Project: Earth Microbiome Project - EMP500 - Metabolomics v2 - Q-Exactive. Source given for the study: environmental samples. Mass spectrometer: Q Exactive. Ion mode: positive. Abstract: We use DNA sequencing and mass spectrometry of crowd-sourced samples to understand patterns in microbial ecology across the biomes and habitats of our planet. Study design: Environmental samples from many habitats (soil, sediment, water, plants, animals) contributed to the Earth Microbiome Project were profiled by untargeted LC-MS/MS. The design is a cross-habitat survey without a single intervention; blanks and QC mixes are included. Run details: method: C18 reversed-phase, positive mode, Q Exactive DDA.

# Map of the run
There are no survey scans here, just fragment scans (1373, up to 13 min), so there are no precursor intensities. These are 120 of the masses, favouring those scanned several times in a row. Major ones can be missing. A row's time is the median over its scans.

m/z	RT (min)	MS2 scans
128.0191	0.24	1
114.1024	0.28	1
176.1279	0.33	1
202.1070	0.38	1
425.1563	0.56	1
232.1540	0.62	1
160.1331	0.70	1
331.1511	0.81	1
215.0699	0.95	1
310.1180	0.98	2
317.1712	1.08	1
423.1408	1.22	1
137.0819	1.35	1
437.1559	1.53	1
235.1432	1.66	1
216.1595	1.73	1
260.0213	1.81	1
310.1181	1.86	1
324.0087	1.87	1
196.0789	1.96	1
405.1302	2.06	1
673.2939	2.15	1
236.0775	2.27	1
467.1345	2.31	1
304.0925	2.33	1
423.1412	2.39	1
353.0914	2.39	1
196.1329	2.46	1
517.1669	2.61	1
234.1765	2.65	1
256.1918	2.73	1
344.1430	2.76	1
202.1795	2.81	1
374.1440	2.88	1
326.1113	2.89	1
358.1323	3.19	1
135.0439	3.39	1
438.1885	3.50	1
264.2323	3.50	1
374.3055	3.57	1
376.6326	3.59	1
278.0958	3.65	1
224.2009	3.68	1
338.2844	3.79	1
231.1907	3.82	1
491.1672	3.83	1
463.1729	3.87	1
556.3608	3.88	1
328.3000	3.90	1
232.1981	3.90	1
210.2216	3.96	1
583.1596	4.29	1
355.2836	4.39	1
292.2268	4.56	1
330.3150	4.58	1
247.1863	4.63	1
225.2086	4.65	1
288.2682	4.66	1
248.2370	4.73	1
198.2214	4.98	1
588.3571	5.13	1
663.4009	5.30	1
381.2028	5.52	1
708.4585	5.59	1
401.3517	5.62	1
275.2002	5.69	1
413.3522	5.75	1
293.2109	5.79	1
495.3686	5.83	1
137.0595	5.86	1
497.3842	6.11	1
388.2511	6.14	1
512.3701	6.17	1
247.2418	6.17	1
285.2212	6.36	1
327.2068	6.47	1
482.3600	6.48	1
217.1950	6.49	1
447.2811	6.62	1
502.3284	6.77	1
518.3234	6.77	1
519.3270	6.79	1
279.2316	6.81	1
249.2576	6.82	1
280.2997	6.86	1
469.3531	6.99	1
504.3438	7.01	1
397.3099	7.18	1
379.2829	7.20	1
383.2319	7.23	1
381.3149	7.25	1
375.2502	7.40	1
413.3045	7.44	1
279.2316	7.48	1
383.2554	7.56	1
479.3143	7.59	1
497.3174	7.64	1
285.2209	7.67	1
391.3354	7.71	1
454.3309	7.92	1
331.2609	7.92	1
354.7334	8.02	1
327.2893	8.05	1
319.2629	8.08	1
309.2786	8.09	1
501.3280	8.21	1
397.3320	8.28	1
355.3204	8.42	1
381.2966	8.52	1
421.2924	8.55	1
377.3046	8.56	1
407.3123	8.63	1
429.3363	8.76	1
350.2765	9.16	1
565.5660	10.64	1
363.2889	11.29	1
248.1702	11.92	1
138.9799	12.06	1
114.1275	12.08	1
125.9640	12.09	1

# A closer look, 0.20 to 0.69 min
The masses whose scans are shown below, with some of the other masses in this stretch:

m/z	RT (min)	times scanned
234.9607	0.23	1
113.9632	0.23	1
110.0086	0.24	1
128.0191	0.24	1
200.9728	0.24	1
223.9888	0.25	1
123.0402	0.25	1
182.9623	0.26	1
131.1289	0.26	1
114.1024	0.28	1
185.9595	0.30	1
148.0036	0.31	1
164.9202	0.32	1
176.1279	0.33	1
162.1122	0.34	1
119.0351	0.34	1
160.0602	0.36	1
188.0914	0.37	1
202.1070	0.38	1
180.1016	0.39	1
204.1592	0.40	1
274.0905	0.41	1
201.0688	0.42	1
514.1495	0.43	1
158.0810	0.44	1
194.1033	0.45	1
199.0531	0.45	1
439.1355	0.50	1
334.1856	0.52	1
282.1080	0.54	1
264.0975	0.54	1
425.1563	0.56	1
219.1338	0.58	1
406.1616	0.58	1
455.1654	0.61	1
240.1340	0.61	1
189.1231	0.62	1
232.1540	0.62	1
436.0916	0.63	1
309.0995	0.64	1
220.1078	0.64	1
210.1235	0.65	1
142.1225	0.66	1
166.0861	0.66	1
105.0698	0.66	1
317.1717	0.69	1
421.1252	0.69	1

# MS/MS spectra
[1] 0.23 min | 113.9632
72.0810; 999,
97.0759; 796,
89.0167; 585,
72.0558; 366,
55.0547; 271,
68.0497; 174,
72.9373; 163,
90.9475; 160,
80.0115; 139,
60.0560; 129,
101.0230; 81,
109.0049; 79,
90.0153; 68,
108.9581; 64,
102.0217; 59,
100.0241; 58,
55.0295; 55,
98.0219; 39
No confident formula. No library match.

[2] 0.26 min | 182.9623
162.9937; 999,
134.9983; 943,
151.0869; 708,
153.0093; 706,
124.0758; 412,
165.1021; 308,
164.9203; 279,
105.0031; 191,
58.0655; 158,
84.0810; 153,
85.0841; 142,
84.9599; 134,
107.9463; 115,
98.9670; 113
No confident formula. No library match.

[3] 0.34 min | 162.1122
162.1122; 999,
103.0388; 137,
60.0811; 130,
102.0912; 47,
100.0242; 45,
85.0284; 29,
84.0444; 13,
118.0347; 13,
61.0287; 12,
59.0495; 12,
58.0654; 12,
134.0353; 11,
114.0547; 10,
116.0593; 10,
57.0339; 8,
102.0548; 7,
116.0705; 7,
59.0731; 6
Formula C7H15NO3, ion [M+H]+. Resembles Carnitine (C[N+](C)(C)CC(O)CC(=O)[O-]) but not peak for peak; possibly an isomer.
Annotated peaks: 162.1122: precursor | 103.0388: C4H7O3+ (loss of C3H9N) | 102.0912: C5H12NO+ (loss of C2H4O2) | 85.0284: C4H5O2+ | 60.0811: C3H10N+ (loss of C4H6O3) | 58.0654: C3H8N+ (loss of C4H8O3) | 57.0339: C3H5O+ (loss of C4H11NO2)

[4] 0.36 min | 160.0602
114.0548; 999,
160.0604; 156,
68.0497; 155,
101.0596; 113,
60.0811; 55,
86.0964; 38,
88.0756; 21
C6H10NO4+; most likely C6H9NO4 as [M+H]+. No structure assigned.
Annotated peaks: 160.0604: precursor | 114.0548: C5H8NO2+ (loss of CH2O2) | 101.0596: C5H9O2+ (loss of CHNO2) | 68.0497: C4H6N+ (loss of C2H4O4) | 60.0811: C3H10N+ (loss of C3O4)
Chance of each structure for C6H9NO4 [M+H]+: O=C(O)C1CCC(C(=O)O)N1: 35% | CC1(C(=O)O)CC(C(=O)O)N1 (in silico): 7% | none of these: 58%

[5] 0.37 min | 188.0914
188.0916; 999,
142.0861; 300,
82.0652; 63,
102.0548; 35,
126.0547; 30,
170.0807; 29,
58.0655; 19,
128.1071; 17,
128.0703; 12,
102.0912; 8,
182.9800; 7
C8H14NO4+; most likely C8H13NO4 as [M+H]+. No structure assigned. Class: Carboxylic acids and derivatives.
Annotated peaks: 188.0916: precursor | 170.0807: C8H12NO3+ (loss of H2O) | 142.0861: C7H12NO2+ (loss of CH2O2) | 126.0547: C6H8NO2+ (loss of C2H6O2) | 102.0548: C4H8NO2+ (loss of C4H6O2) | 82.0652: C5H8N+ (loss of C3H6O4) | 58.0655: C3H8N+ (loss of C5H6O4)
Chance of each structure for C8H13NO4 [M+H]+: 6-(carboxymethyl)piperidine-2-carboxylic acid, O=C(O)CC1CCCC(C(=O)O)N1: 31% | 1-(2-carboxyethyl)pyrrolidine-2-carboxylic acid, O=C(O)CCN1CCCC1C(=O)O: 23% | none of these: 46%

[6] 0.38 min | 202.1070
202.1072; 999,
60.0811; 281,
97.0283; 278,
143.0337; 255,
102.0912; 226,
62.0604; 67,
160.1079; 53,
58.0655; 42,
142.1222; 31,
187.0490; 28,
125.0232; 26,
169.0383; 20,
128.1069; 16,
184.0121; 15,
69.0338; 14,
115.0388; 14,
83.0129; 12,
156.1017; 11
Ion formula C9H16NO4+; adduct and structure open.
Annotated peaks: 202.1072: precursor | 143.0337: C6H7O4+ (loss of C3H9N) | 128.1069: C7H14NO+ (loss of C2H2O3) | 125.0232: C6H5O3+ | 115.0388: C5H7O3+ (loss of C4H9NO) | 102.0912: C5H12NO+ (loss of C4H4O3) | 97.0283: C5H5O2+ (loss of C4H11NO2) | 83.0129: C4H3O2+ (loss of C5H13NO2) | 69.0338: C4H5O+ (loss of C5H11NO3) | 62.0604: C2H8NO+ (loss of C7H8O3) | 60.0811: C3H10N+ (loss of C6H6O4) | 58.0655: C3H8N+ (loss of C6H8O4)

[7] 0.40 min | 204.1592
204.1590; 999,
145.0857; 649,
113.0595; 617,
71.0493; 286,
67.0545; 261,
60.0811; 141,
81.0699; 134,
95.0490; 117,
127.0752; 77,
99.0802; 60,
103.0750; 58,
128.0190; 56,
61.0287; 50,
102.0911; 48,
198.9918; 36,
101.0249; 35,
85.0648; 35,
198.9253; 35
Ion formula C10H22NO3+; adduct and structure open.
Annotated peaks: 204.1590: precursor | 145.0857: C7H13O3+ (loss of C3H9N) | 127.0752: C7H11O2+ | 103.0750: C5H11O2+ (loss of C5H11NO) | 102.0911: C5H12NO+ (loss of C5H10O2) | 99.0802: C6H11O+ (loss of C4H11NO2) | 95.0490: C6H7O+ | 85.0648: C5H9O+ (loss of C5H13NO2) | 81.0699: C6H9+ | 71.0493: C4H7O+ (loss of C6H15NO2) | 67.0545: C5H7+ | 61.0287: C2H5O2+ (loss of C8H17NO) | 60.0811: C3H10N+ (loss of C7H12O3)

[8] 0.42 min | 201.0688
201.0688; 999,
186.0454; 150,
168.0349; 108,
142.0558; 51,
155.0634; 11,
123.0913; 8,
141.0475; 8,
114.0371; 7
C8H13N2O2S+; most likely C8H12N2O2S as [M+H]+. No structure assigned.
Annotated peaks: 201.0688: precursor | 186.0454: C7H10N2O2S+• | 168.0349: C7H8N2OS+• | 155.0634: C7H11N2S+ (loss of CH2O2) | 141.0475: C6H9N2S+ (loss of C2H4O2) | 123.0913: C7H11N2+ (loss of CH2O2S) | 114.0371: C5H8NS+ (loss of C3H5NO2)

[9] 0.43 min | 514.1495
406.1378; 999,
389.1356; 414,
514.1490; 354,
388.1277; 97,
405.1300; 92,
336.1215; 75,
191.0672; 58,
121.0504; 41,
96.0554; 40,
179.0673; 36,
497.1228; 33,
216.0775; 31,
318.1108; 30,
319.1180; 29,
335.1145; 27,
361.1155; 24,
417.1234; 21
No confident formula. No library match.

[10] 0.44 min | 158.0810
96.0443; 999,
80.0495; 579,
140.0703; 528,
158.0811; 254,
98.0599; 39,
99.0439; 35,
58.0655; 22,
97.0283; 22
Ion formula C7H12NO3+; adduct and structure open.
Annotated peaks: 158.0811: precursor | 140.0703: C7H10NO2+ (loss of H2O) | 96.0443: C5H6NO+ (loss of C2H6O2) | 80.0495: C5H6N+ (loss of C2H6O3)

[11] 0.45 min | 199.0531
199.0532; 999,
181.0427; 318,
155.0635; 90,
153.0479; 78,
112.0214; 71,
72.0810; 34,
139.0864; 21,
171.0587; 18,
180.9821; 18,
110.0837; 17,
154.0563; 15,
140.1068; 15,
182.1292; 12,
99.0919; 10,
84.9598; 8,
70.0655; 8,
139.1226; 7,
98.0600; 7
Ion formula C8H11N2O2S+; adduct and structure open.
Annotated peaks: 199.0532: precursor | 181.0427: C8H9N2OS+ (loss of H2O) | 171.0587: C7H11N2OS+ (loss of CO) | 155.0635: C7H11N2S+ (loss of CO2) | 153.0479: C7H9N2S+ (loss of CH2O2) | 139.0864: C7H11N2O+ (loss of COS) | 112.0214: C5H6NS+ (loss of C3H5NO2)
Chance of each structure for C8H10N2O2S [M+H]+: 2-(2,6-dimethylpyrimidin-4-yl)sulfanylacetic acid, Cc1cc(SCC(=O)O)nc(C)n1: 15% | 2-(4,6-dimethylpyrimidin-2-yl)sulfanylacetic acid, Cc1cc(C)nc(SCC(=O)O)n1: 7% | none of these: 78%

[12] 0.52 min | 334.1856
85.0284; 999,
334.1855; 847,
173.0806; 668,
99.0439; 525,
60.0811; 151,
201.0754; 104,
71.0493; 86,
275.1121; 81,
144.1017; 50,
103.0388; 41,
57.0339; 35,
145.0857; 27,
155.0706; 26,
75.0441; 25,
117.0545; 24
C15H28NO7+; most likely C15H27NO7 as [M+H]+. No structure assigned.
Annotated peaks: 334.1855: precursor | 275.1121: C12H19O7+ (loss of C3H9N) | 201.0754: C9H13O5+ (loss of C6H15NO2) | 173.0806: C8H13O4+ (loss of C7H15NO3) | 144.1017: C7H14NO2+ (loss of C8H14O5) | 103.0388: C4H7O3+ | 99.0439: C5H7O2+ | 85.0284: C4H5O2+ | 71.0493: C4H7O+ | 60.0811: C3H10N+

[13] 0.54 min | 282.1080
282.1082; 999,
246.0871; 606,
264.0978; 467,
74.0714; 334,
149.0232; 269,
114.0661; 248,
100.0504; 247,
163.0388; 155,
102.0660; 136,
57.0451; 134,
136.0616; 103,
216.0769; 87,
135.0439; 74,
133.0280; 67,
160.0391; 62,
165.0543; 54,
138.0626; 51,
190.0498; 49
C12H16N3O5+; most likely C12H15N3O5 as [M+H]+. No structure assigned.
Annotated peaks: 282.1082: precursor | 264.0978: C12H14N3O4+ (loss of H2O) | 246.0871: C12H12N3O3+ (loss of 2 H2O) | 216.0769: C11H10N3O2+ | 190.0498: C10H8NO3+ (loss of C2H8N2O2) | 165.0543: C9H9O3+ (loss of C3H7N3O2) | 163.0388: C9H7O3+ (loss of C3H9N3O2) | 160.0391: C9H6NO2+ (loss of C3H10N2O3) | 149.0232: C8H5O3+ (loss of C4H11N3O2) | 135.0439: C8H7O2+ (loss of C4H9N3O3) | 133.0280: C8H5O2+ (loss of C4H11N3O3) | 114.0661: C4H8N3O+ (loss of C8H8O4) | 102.0660: C3H8N3O+ (loss of C9H8O4) | 100.0504: C3H6N3O+ (loss of C9H10O4) | 57.0451: C2H5N2+

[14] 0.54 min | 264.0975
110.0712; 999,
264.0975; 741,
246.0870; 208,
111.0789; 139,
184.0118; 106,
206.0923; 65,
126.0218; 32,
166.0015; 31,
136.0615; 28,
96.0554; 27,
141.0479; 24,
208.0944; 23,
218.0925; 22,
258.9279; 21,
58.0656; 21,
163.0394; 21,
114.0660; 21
Comes out with scan 13, and the two masses fit one molecule, C12H15N3O5, as [M+H]+ there and [M+H-H2O]+ here. So this ion is probably C12H14N3O4+.
Annotated peaks: 264.0975: precursor | 246.0870: C12H12N3O3+ (loss of H2O) | 206.0923: C10H12N3O2+ (loss of C2H2O2) | 110.0712: C5H8N3+ (loss of C7H6O4)

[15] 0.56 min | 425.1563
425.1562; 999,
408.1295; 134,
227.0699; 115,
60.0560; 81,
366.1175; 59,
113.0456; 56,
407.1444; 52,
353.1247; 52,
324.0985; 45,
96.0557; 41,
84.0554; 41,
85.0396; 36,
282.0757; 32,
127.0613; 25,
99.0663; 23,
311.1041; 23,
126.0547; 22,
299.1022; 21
Losses from the precursor: NH3 to 408.1295. Candidate ion formulas, none certain: C20H21N6O5+, score 0.75. The first would be C20H20N6O5 as [M+H]+. If C20H21N6O5+: assigned ions: 408.1295 C20H18N5O5+, 353.1247 C18H17N4O4+, 311.1041 C18H11N6+, 299.1022 C16H15N2O4+, 282.0757 C16H12NO4+, 227.0699 C14H11O3+, 127.0613 C4H7N4O+, 126.0547 C6H8NO2+, 96.0557 C4H6N3+, 85.0396 C3H5N2O+, 84.0554 C3H6N3+. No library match.

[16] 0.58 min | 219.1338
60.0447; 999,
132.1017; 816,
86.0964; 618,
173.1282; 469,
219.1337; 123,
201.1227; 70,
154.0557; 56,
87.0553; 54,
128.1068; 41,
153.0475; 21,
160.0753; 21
Neutral formula C9H18N2O4 ([M+H]+); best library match Serylleucine, SMILES CC(C)CC(NC(=O)C(N)CO)C(=O)O. Regioisomers cannot be ruled out by MS2.
Annotated peaks: 219.1337: precursor | 201.1227: C9H17N2O3+ (loss of H2O) | 173.1282: C8H17N2O2+ (loss of CH2O2) | 132.1017: C6H14NO2+ (loss of C3H5NO2) | 128.1068: C7H14NO+ (loss of C2H5NO3) | 87.0553: C3H7N2O+ (loss of C6H12O3) | 86.0964: C5H12N+ (loss of C4H7NO4) | 60.0447: C2H6NO+ (loss of C7H13NO3)

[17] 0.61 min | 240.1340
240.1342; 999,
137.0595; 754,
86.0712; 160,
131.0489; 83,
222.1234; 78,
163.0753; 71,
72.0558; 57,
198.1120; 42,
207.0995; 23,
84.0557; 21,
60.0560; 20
C11H18N3O3+; most likely C11H17N3O3 as [M+H]+. No structure assigned. Class: Phenols.
Annotated peaks: 240.1342: precursor | 222.1234: C11H16N3O2+ (loss of H2O) | 198.1120: C10H16NO3+ (loss of CH2N2) | 163.0753: C10H11O2+ (loss of CH7N3O) | 137.0595: C8H9O2+ (loss of C3H9N3O) | 131.0489: C9H7O+ | 86.0712: C3H8N3+ (loss of C8H10O3)
Chance of each structure for C11H17N3O3 [M+H]+: COc1cc(CC(O)CN=C(N)N)ccc1O (in silico): 15% | none of these: 85%

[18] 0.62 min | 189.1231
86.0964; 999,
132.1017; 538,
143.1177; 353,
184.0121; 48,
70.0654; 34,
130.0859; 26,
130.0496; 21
C8H17N2O3+; most likely C8H16N2O3 as [M+H]+. No structure assigned.
Annotated peaks: 143.1177: C7H15N2O+ (loss of CH2O2) | 132.1017: C6H14NO2+ (loss of C2H3NO) | 86.0964: C5H12N+ (loss of C3H5NO3)
Chance of each structure for C8H16N2O3 [M+H]+: Gly-Ile, CCC(C)C(NC(=O)CN)C(=O)O: 15% | Gly-Leu, CC(C)CC(NC(=O)CN)C(=O)O: 12% | none of these: 73%

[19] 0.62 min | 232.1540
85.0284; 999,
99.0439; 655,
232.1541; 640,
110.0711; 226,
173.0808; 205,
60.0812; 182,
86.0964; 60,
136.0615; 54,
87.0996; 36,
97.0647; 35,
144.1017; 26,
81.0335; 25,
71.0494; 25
Lipid: CAR 4:0 (C11H21NO4, [M+H]+). Branching and the place of the chain on the backbone are not determined.
Annotated peaks: 232.1541: precursor | 173.0808: C8H13O4+ (loss of C3H9N) | 99.0439: C5H7O2+ (loss of C6H15NO2) | 86.0964: C5H12N+ (loss of C6H10O4) | 85.0284: C4H5O2+ (loss of C7H17NO2) | 60.0812: C3H10N+ (loss of C8H12O4)

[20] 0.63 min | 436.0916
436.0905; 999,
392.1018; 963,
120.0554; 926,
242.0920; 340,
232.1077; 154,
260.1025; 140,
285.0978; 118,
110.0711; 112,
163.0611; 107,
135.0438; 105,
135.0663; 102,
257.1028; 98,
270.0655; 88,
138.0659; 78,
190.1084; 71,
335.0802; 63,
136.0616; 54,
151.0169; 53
Losses from the precursor: CO2 to 392.1018. Small ions: 138.0659 C6H8N3O+, 136.0616 C5H6N5+, 135.0663 C6H7N4+, 120.0554 C6H6N3+, 110.0711 C5H8N3+. Candidate ion formulas, none certain: C17H18N5O7S+, score 0.46. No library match.

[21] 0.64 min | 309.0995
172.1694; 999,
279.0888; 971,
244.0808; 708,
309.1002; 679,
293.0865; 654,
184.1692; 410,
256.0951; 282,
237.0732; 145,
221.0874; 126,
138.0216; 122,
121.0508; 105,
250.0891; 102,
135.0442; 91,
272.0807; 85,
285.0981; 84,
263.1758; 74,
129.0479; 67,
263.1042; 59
Losses from the precursor: CH2O to 279.0888. Small ions: 121.0508 C5H5N4+. No confident formula. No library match.

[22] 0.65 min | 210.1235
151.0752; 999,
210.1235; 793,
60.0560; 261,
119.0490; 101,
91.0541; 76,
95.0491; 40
Ion formula C10H16N3O2+; adduct and structure open. Class: Phenols.
Annotated peaks: 210.1235: precursor | 151.0752: C9H11O2+ (loss of CH5N3) | 119.0490: C8H7O+ (loss of C2H9N3O) | 91.0541: C7H7+ (loss of C3H9N3O2)

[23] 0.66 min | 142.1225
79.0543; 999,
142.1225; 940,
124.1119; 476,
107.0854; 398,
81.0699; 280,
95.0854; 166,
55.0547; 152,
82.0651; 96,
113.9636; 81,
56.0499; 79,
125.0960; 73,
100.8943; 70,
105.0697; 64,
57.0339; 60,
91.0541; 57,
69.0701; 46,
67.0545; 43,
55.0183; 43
Ion formula C8H16NO+; adduct and structure open.
Annotated peaks: 142.1225: precursor | 125.0960: C8H13O+ (loss of NH3) | 124.1119: C8H14N+ (loss of H2O) | 107.0854: C8H11+ (loss of H2O + NH3) | 95.0854: C7H11+ (loss of CH5NO) | 82.0651: C5H8N+ (loss of C3H8O) | 81.0699: C6H9+ (loss of C2H7NO) | 79.0543: C6H7+ | 69.0701: C5H9+ (loss of C3H7NO) | 67.0545: C5H7+ (loss of C3H9NO) | 57.0339: C3H5O+ (loss of C5H11N) | 56.0499: C3H6N+ (loss of C5H10O) | 55.0547: C4H7+ (loss of C4H9NO) | 55.0183: C3H3O+ (loss of C5H13N)

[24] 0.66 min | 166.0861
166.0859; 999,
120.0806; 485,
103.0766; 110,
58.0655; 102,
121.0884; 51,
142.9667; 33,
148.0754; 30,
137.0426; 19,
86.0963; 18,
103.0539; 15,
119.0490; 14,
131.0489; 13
Ion formula C9H12NO2+; adduct and structure open.
Annotated peaks: 166.0859: precursor | 148.0754: C9H10NO+ (loss of H2O) | 120.0806: C8H10N+ (loss of CH2O2) | 58.0655: C3H8N+ (loss of C6H4O2)

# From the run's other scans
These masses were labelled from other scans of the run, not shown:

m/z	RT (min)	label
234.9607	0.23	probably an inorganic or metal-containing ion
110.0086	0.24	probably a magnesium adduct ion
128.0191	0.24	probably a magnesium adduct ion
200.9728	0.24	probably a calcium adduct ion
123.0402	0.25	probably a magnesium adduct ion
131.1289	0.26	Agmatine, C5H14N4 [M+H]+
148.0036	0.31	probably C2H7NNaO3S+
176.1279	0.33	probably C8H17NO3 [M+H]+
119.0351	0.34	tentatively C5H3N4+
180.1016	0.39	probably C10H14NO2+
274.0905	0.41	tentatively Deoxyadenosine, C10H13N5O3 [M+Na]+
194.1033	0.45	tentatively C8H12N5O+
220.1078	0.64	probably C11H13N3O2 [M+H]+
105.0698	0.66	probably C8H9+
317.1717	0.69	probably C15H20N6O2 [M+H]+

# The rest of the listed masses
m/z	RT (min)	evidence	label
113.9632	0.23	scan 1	not assigned
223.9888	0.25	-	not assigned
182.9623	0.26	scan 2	not assigned
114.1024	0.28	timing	probably [M+H-NH3]+ of the molecule that gives 131.1289 (Agmatine)
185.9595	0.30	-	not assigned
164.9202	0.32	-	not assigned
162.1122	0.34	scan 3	tentatively Carnitine or an isomer, C7H15NO3 [M+H]+
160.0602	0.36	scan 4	probably C6H9NO4 [M+H]+
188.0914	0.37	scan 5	probably C8H13NO4 [M+H]+
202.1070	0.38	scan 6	C9H16NO4+
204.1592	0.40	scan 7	C10H22NO3+
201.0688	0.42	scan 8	probably C8H12N2O2S [M+H]+
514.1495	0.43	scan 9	not assigned
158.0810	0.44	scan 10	C7H12NO3+
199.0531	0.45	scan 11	C8H11N2O2S+
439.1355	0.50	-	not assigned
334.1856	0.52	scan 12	probably C15H27NO7 [M+H]+
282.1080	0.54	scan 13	probably C12H15N3O5 [M+H]+
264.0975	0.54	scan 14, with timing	probably [M+H-H2O]+ of the molecule that gives 282.1080 (C12H15N3O5)
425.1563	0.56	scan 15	not assigned
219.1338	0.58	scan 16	putatively Serylleucine or an isomer, C9H18N2O4 [M+H]+
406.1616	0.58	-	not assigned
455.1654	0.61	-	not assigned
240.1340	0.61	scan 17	probably C11H17N3O3 [M+H]+
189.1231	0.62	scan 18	probably C8H16N2O3 [M+H]+
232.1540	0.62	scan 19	CAR 4:0, C11H21NO4 [M+H]+
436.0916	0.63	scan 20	not assigned
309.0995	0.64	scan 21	not assigned
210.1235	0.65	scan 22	C10H16N3O2+
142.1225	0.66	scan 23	C8H16NO+
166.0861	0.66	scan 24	C9H12NO2+
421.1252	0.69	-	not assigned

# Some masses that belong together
- At 0.26 min, 2 masses probably come from one molecule, Agmatine (C5H14N4): 131.1289 [M+H]+ and 114.1024 [M+H-NH3]+.
- At 0.54 min, 2 masses probably come from one molecule, C12H15N3O5: 282.1080 [M+H]+ and 264.0975 [M+H-H2O]+.